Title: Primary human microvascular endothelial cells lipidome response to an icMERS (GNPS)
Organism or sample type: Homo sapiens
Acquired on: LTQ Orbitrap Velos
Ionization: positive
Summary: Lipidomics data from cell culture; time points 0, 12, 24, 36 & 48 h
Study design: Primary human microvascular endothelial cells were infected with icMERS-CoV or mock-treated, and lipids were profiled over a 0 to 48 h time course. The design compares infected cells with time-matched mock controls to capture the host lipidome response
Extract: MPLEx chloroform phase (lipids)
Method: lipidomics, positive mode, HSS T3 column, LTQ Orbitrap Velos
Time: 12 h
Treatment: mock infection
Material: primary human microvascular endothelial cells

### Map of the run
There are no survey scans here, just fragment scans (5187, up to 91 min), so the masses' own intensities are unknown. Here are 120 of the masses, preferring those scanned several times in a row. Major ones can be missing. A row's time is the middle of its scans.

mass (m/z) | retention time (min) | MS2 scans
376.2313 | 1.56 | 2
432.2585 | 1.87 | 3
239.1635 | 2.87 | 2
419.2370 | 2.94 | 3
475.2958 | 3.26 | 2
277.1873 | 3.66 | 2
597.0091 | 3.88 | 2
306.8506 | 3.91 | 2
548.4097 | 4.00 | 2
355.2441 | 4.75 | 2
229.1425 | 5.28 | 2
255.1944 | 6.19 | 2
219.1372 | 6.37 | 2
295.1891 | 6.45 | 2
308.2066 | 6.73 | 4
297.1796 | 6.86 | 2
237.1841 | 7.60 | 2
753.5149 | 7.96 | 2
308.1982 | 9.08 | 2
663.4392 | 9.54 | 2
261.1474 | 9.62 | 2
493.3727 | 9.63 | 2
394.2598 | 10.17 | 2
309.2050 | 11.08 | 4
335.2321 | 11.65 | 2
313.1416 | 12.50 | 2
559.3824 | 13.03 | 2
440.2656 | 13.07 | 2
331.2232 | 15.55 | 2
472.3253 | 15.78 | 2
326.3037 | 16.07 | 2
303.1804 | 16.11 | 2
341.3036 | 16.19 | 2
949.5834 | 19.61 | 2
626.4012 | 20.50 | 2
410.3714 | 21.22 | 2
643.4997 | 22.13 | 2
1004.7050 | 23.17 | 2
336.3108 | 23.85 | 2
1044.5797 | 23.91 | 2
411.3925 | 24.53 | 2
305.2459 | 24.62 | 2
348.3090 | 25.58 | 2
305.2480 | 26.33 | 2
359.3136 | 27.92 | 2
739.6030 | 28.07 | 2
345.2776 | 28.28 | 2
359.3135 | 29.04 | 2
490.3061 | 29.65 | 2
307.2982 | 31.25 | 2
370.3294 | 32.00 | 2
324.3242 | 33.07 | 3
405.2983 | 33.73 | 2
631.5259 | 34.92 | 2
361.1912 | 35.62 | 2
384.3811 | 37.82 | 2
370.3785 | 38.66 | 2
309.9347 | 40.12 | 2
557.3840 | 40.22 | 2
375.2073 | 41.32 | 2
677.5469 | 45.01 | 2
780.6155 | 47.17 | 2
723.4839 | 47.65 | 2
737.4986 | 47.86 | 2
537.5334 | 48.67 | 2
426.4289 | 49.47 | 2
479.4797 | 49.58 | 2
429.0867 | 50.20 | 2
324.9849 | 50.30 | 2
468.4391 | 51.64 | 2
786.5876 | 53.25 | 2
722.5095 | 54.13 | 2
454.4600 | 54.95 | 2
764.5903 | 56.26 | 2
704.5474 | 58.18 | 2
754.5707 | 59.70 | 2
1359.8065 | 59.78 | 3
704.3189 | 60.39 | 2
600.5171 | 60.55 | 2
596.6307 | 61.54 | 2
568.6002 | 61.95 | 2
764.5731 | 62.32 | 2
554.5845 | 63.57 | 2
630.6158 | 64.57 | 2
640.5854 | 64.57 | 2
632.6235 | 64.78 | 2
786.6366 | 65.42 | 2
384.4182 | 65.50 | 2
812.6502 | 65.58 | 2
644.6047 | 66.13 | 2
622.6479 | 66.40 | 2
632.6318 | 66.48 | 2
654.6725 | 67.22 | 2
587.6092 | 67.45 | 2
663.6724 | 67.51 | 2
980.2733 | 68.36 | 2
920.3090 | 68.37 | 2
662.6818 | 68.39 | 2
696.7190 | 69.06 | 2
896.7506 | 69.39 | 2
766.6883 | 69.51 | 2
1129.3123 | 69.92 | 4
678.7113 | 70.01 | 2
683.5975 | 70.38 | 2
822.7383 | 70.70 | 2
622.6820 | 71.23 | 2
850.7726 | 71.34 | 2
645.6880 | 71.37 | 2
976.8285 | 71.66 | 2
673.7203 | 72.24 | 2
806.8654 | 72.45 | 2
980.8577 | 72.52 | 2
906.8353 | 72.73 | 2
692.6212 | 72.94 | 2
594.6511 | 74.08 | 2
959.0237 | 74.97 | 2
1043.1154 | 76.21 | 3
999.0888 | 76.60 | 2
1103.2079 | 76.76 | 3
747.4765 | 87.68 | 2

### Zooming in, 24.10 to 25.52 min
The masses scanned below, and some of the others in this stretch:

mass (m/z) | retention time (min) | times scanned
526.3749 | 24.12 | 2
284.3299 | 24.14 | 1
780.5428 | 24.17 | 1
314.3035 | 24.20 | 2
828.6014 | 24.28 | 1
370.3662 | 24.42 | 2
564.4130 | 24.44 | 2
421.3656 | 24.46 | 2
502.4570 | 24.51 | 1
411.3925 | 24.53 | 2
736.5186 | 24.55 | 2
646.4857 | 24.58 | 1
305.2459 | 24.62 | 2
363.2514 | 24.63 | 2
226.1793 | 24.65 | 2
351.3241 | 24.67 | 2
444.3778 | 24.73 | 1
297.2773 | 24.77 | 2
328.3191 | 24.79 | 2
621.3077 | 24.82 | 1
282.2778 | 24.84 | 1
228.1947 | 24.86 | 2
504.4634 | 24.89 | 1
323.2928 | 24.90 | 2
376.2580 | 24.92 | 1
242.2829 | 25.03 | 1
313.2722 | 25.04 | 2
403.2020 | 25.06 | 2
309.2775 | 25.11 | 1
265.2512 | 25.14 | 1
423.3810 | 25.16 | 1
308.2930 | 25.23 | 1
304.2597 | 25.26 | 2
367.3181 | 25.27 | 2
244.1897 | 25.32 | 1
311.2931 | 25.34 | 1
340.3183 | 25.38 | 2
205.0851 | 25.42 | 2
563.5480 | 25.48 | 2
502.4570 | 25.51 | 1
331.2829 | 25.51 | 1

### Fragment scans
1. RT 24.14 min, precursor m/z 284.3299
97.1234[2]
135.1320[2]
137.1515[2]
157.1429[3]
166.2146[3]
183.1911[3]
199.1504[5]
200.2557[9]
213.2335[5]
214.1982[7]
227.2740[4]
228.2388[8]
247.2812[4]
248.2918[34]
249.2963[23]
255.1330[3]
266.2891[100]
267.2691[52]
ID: Tentative composition C19H42N+. Some main peaks are unassigned, so the spectrum may be mixed.

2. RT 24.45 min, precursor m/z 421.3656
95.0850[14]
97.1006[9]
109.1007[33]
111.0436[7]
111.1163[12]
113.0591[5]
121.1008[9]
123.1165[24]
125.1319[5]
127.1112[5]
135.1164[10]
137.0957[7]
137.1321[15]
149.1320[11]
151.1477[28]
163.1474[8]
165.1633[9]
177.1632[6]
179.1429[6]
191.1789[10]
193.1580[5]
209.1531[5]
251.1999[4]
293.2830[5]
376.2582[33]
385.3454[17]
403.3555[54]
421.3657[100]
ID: Ion formula C27H49O3+; adduct and structure open.
Fragment ions:
  m/z 421.3657 C27H49O3+ (precursor)
  m/z 403.3555 C27H47O2+
  m/z 385.3454 C27H45O+
  m/z 293.2830 C20H37O+
  m/z 251.1999 C16H27O2+
  m/z 209.1531 C13H21O2+
  m/z 193.1580 C13H21O+
  m/z 191.1789 C14H23+
  m/z 179.1429 C12H19O+
  m/z 177.1632 C13H21+
  m/z 165.1633 C12H21+
  m/z 163.1474 C12H19+
  m/z 151.1477 C11H19+
  m/z 149.1320 C11H17+
  m/z 137.1321 C10H17+
  m/z 137.0957 C9H13O+
  m/z 135.1164 C10H15+
  m/z 127.1112 C8H15O+
  m/z 125.1319 C9H17+
  m/z 123.1165 C9H15+
  m/z 121.1008 C9H13+
  m/z 113.0591 C6H9O2+
  m/z 111.1163 C8H15+
  m/z 111.0436 C6H7O2+
  m/z 109.1007 C8H13+
  m/z 97.1006 C7H13+
  m/z 95.0850 C7H11+

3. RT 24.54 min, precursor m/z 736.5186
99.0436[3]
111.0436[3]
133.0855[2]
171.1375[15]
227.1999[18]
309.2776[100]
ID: Likely formula C38H70O12 ([M+NH4]+, ion C38H74NO12+).
Fragment ions:
  m/z 309.2776 C20H37O2+
  m/z 227.1999 C14H27O2+
  m/z 171.1375 C10H19O2+
Candidates for C38H70O12 [M+NH4]+, with the chance of each:
  CCCCCCCCC=CCCCCCCCC(=O)OCCOCCOCCOCCOCCOCCOCCOC(=O)CCCCC(=O)O (in silico), p=20%
  none of these, p=80%

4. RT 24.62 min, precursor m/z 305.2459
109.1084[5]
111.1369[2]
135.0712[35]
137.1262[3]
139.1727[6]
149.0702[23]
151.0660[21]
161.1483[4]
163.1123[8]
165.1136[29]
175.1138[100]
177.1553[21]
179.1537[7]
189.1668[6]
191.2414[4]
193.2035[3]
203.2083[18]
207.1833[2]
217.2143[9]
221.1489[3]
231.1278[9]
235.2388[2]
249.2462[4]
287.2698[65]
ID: Tentative composition C20H33O2+. This scan alone may not settle the call. Some main peaks are unassigned, so the spectrum may be mixed.

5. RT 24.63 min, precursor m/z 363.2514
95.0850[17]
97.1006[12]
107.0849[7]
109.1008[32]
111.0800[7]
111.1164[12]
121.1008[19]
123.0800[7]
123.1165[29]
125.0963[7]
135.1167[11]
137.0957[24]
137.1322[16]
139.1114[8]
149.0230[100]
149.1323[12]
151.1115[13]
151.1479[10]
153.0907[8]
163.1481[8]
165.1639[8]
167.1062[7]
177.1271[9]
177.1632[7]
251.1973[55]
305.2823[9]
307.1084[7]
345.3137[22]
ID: Likely formula C22H34O4 ([M+H]+, ion C22H35O4+).
Fragment ions:
  m/z 177.1632 C13H21+
  m/z 177.1271 C12H17O+
  m/z 167.1062 C10H15O2+
  m/z 165.1639 C12H21+
  m/z 163.1481 C12H19+
  m/z 153.0907 C9H13O2+
  m/z 151.1479 C11H19+
  m/z 151.1115 C10H15O+
  m/z 149.1323 C11H17+
  m/z 149.0230 C8H5O3+
  m/z 139.1114 C9H15O+
  m/z 137.1322 C10H17+
  m/z 137.0957 C9H13O+
  m/z 135.1167 C10H15+
  m/z 125.0963 C8H13O+
  m/z 123.1165 C9H15+
  m/z 123.0800 C8H11O+
  m/z 121.1008 C9H13+
  m/z 111.1164 C8H15+
  m/z 111.0800 C7H11O+
  m/z 109.1008 C8H13+
  m/z 107.0849 C8H11+
  m/z 97.1006 C7H13+
  m/z 95.0850 C7H11+

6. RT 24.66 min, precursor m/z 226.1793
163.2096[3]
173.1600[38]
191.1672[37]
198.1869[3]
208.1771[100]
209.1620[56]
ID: Ion formula C13H24NO2+; adduct and structure open. This scan alone may not settle the call. Some main peaks are unassigned, so the spectrum may be mixed.

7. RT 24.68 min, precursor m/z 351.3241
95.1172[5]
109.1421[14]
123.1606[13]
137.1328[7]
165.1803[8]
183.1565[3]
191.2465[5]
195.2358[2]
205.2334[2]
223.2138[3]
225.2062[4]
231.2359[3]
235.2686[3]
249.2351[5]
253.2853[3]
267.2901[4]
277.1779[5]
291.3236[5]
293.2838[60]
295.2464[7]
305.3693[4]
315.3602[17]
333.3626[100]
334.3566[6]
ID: Ion formula C23H43O2+; adduct and structure open. This scan alone may not settle the call. Some main peaks are unassigned, so the spectrum may be mixed.

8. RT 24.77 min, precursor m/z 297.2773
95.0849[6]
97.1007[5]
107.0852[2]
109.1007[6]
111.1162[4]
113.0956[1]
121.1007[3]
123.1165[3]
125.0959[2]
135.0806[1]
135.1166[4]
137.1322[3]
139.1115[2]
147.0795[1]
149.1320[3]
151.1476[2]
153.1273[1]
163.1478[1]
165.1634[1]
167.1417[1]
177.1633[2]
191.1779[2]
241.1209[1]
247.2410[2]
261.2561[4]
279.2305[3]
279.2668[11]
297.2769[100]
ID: Likely formula C19H36O2 ([M+H]+, ion C19H37O2+).
Fragment ions:
  m/z 297.2769 C19H37O2+ (precursor)
  m/z 279.2668 C19H35O+
  m/z 261.2561 C19H33+
  m/z 247.2410 C18H31+
  m/z 167.1417 C11H19O+
  m/z 165.1634 C12H21+
  m/z 163.1478 C12H19+
  m/z 153.1273 C10H17O+
  m/z 151.1476 C11H19+
  m/z 149.1320 C11H17+
  m/z 139.1115 C9H15O+
  m/z 137.1322 C10H17+
  m/z 135.1166 C10H15+
  m/z 125.0959 C8H13O+
  m/z 123.1165 C9H15+
  m/z 121.1007 C9H13+
  m/z 113.0956 C7H13O+
  m/z 111.1162 C8H15+
  m/z 109.1007 C8H13+
  m/z 107.0852 C8H11+
  m/z 97.1007 C7H13+
  m/z 95.0849 C7H11+

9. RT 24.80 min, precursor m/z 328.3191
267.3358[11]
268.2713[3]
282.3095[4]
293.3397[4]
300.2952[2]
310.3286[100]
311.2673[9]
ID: Ion formula C20H42NO2+; adduct and structure open. Some main peaks are unassigned, so the spectrum may be mixed.

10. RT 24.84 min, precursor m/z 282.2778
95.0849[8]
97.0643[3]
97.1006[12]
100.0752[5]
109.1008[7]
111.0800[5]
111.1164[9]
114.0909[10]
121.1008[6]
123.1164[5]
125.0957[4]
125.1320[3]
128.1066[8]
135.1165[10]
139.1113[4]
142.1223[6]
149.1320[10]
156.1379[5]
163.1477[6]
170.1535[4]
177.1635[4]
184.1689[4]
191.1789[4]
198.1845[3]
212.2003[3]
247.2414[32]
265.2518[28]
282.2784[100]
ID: A weak lead: FA 18:1 amide, C18H35NO, [M+H]+.
Fragment ions:
  m/z 282.2784 C18H36NO+ (precursor)
  m/z 265.2518 C18H33O+
  m/z 247.2414 C18H31+
  m/z 212.2003 C13H26NO+
  m/z 198.1845 C12H24NO+
  m/z 184.1689 C11H22NO+
  m/z 170.1535 C10H20NO+
  m/z 156.1379 C9H18NO+
  m/z 149.1320 C11H17+
  m/z 142.1223 C8H16NO+
  m/z 139.1113 C9H15O+
  m/z 135.1165 C10H15+
  m/z 128.1066 C7H14NO+
  m/z 125.1320 C9H17+
  m/z 125.0957 C8H13O+
  m/z 123.1164 C9H15+
  m/z 121.1008 C9H13+
  m/z 114.0909 C6H12NO+
  m/z 111.1164 C8H15+
  m/z 111.0800 C7H11O+
  m/z 109.1008 C8H13+
  m/z 100.0752 C5H10NO+
  m/z 97.1006 C7H13+
  m/z 97.0643 C6H9O+
  m/z 95.0849 C7H11+

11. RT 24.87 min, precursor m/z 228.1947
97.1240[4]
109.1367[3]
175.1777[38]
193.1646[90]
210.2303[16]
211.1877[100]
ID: Tentative composition C13H26NO2+. This scan alone may not settle the call. Some main peaks are unassigned, so the spectrum may be mixed.

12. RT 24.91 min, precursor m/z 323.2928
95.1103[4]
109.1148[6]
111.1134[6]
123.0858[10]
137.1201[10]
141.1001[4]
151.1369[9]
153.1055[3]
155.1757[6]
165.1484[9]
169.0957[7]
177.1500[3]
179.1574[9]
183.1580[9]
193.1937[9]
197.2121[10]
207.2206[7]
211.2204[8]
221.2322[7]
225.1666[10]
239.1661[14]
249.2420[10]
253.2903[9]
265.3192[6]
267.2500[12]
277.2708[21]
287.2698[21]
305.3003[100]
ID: Ion formula C21H39O2+; adduct and structure open. This scan alone may not settle the call. Some main peaks are unassigned, so the spectrum may be mixed.

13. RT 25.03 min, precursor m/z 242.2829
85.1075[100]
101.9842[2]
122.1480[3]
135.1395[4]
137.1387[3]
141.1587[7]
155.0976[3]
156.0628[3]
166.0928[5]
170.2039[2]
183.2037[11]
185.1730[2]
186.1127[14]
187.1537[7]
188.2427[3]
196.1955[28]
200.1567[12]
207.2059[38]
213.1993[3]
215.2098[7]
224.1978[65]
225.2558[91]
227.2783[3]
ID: Ion formula C16H36N+; adduct and structure open. Some main peaks are unassigned, so the spectrum may be mixed.

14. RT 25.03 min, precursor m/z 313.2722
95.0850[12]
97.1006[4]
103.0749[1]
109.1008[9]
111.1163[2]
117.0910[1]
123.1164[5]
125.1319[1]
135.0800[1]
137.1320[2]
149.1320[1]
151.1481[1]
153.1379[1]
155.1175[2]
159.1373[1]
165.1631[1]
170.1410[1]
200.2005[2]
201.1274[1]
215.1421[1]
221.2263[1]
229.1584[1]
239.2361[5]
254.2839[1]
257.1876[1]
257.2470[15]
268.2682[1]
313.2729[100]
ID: Likely the lipid MG 16:0 (C19H38O4, [M+H-H2O]+).
Fragment ions:
  m/z 313.2729 C19H37O3+ (precursor)
  m/z 257.2470 C16H33O2+
  m/z 239.2361 C16H31O+
  m/z 221.2263 C16H29+
  m/z 165.1631 C12H21+
  m/z 151.1481 C11H19+
  m/z 149.1320 C11H17+
  m/z 137.1320 C10H17+
  m/z 135.0800 C9H11O+
  m/z 125.1319 C9H17+
  m/z 123.1164 C9H15+
  m/z 117.0910 C6H13O2+
  m/z 111.1163 C8H15+
  m/z 109.1008 C8H13+
  m/z 103.0749 C5H11O2+
  m/z 97.1006 C7H13+
  m/z 95.0850 C7H11+

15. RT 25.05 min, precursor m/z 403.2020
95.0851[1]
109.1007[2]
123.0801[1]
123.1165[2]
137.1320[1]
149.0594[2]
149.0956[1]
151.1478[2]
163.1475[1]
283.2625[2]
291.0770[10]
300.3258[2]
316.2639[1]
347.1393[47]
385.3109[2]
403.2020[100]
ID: Tentative composition C23H32O4P+.
Fragment ions:
  m/z 403.2020 C23H32O4P+ (precursor)
  m/z 347.1393 C19H24O4P+
  m/z 291.0770 C15H16O4P+
  m/z 123.1165 C9H15+
  m/z 109.1007 C8H13+
Candidates for C23H31O4P [M+H]+, with the chance of each:
  Cc1cc2c(c(C(C)(C)C)c1)OP(=O)(O)Oc1c(cc(C)cc1C(C)(C)C)C2, p=46%
  none of these, p=54%

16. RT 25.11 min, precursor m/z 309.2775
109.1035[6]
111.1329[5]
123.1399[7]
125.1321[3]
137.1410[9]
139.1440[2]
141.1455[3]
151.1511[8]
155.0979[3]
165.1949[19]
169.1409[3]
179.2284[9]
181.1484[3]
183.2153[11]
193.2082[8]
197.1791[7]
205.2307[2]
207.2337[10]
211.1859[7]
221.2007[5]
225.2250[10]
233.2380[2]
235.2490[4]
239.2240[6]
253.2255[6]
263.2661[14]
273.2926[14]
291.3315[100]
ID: Tentative composition C20H37O2+. Some main peaks are unassigned, so the spectrum may be mixed.

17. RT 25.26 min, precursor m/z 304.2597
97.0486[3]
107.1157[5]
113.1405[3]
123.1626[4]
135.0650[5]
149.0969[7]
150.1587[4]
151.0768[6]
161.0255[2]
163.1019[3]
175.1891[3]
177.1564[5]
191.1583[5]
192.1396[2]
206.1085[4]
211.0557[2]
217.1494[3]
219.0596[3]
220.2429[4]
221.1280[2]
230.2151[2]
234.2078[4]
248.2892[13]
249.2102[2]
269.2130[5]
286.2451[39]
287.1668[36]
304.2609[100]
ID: Ion formula C18H35NNaO+; adduct and structure open. This ion alone may not settle the call.

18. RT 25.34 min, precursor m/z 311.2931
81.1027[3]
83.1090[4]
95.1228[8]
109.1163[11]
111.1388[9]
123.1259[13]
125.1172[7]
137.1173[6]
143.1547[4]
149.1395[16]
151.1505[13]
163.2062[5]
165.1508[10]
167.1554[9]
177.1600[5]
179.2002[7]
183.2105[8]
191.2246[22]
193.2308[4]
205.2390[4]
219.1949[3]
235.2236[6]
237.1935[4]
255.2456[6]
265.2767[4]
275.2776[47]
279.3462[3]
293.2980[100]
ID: Tentative composition C20H39O2+. Some main peaks are unassigned, so the spectrum may be mixed.

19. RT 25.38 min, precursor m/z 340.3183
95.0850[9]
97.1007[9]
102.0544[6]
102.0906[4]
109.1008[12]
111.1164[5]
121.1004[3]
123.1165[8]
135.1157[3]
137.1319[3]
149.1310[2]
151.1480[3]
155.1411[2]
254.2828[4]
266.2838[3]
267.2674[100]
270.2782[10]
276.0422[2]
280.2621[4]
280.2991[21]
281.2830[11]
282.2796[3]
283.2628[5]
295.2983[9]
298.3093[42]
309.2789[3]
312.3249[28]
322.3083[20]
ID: Likely formula C21H41NO2 ([M+H]+, ion C21H42NO2+).
Fragment ions:
  m/z 322.3083 C21H40NO+
  m/z 312.3249 C20H42NO+
  m/z 298.3093 C19H40NO+
  m/z 295.2983 C20H39O+
  m/z 283.2628 C18H35O2+
  m/z 281.2830 C19H37O+
  m/z 280.2991 C19H38N+
  m/z 280.2621 C18H34NO+
  m/z 270.2782 C17H36NO+
  m/z 267.2674 C18H35O+
  m/z 254.2828 C17H36N+
  m/z 123.1165 C9H15+
  m/z 111.1164 C8H15+
  m/z 109.1008 C8H13+
  m/z 102.0544 C4H8NO2+
  m/z 97.1007 C7H13+
  m/z 95.0850 C7H11+

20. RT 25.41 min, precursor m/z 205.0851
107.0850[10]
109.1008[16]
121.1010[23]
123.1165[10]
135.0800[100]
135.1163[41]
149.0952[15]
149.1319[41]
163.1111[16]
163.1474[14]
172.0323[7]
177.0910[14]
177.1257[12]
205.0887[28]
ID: Tentative composition C12H13O3+.
Fragment ions:
  m/z 177.0910 C11H13O2+
  m/z 149.0952 C10H13O+
  m/z 135.0800 C9H11O+
  m/z 121.1010 C9H13+
  m/z 107.0850 C8H11+

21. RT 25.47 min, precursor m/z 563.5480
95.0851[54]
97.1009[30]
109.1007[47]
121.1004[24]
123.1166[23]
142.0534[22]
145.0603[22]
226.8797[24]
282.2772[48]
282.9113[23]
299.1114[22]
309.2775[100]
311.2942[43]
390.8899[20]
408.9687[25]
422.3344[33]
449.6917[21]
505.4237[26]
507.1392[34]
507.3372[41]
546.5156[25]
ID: Tentative composition C36H71N2O2+.
Fragment ions:
  m/z 311.2942 C20H39O2+
  m/z 309.2775 C20H37O2+
  m/z 282.2772 C18H36NO+
  m/z 123.1166 C9H15+
  m/z 121.1004 C9H13+
  m/z 109.1007 C8H13+
  m/z 97.1009 C7H13+
  m/z 95.0851 C7H11+

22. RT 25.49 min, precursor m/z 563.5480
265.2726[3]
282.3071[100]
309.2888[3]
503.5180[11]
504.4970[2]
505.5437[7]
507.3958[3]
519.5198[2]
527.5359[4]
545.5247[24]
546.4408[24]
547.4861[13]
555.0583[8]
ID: Tentative composition C36H71N2O2+. This scan alone may not settle the call. Some main peaks are unassigned, so the spectrum may be mixed.

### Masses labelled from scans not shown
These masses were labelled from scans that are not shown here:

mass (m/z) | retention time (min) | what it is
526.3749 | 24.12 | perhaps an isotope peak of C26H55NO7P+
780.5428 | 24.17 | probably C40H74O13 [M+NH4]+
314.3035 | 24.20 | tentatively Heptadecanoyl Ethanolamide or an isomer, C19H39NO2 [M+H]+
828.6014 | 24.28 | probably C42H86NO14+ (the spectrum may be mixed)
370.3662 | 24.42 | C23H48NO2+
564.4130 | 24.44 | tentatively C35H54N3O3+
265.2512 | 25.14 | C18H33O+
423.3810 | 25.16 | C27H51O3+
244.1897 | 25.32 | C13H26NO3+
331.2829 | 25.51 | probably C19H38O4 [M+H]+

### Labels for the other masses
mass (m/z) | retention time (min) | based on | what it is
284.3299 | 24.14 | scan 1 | tentatively C19H42N+ (the spectrum may be mixed)
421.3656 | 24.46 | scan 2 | C27H49O3+
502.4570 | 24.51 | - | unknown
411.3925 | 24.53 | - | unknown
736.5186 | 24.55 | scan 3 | probably C38H70O12 [M+NH4]+
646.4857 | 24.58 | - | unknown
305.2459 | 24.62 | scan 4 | tentatively C20H33O2+ (the spectrum may be mixed)
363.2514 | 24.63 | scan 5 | probably C22H34O4 [M+H]+
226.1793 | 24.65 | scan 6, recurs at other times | probably C13H24NO2+ (the spectrum may be mixed) (perhaps background, or a peak's tail)
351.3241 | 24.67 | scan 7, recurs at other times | probably C23H43O2+ (the spectrum may be mixed) (perhaps background, or a peak's tail)
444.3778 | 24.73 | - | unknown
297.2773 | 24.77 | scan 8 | probably C19H36O2 [M+H]+
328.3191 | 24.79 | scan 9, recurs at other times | probably C20H42NO2+ (the spectrum may be mixed) (perhaps background, or a peak's tail)
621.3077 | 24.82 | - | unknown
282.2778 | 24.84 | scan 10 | tentatively FA 18:1 amide, C18H35NO [M+H]+, usually a lab contaminant
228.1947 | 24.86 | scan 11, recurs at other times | tentatively C13H26NO2+ (the spectrum may be mixed) (perhaps background, or a peak's tail)
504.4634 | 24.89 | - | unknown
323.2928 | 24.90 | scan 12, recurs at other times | probably C21H39O2+ (the spectrum may be mixed) (perhaps background, or a peak's tail)
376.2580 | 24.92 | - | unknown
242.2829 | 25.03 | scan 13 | probably C16H36N+ (the spectrum may be mixed)
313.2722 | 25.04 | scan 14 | likely MG 16:0, C19H38O4 [M+H-H2O]+
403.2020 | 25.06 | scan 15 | tentatively C23H32O4P+
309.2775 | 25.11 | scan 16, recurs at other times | tentatively C20H37O2+ (the spectrum may be mixed) (perhaps background, or a peak's tail)
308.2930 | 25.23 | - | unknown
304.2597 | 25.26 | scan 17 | probably C18H35NNaO+
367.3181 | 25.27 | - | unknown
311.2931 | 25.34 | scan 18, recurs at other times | tentatively C20H39O2+ (the spectrum may be mixed) (perhaps background, or a peak's tail)
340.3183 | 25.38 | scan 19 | probably C21H41NO2 [M+H]+
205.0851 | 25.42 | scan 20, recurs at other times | tentatively C12H13O3+ (perhaps background, or a peak's tail)
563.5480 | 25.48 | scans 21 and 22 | tentatively C36H71N2O2+
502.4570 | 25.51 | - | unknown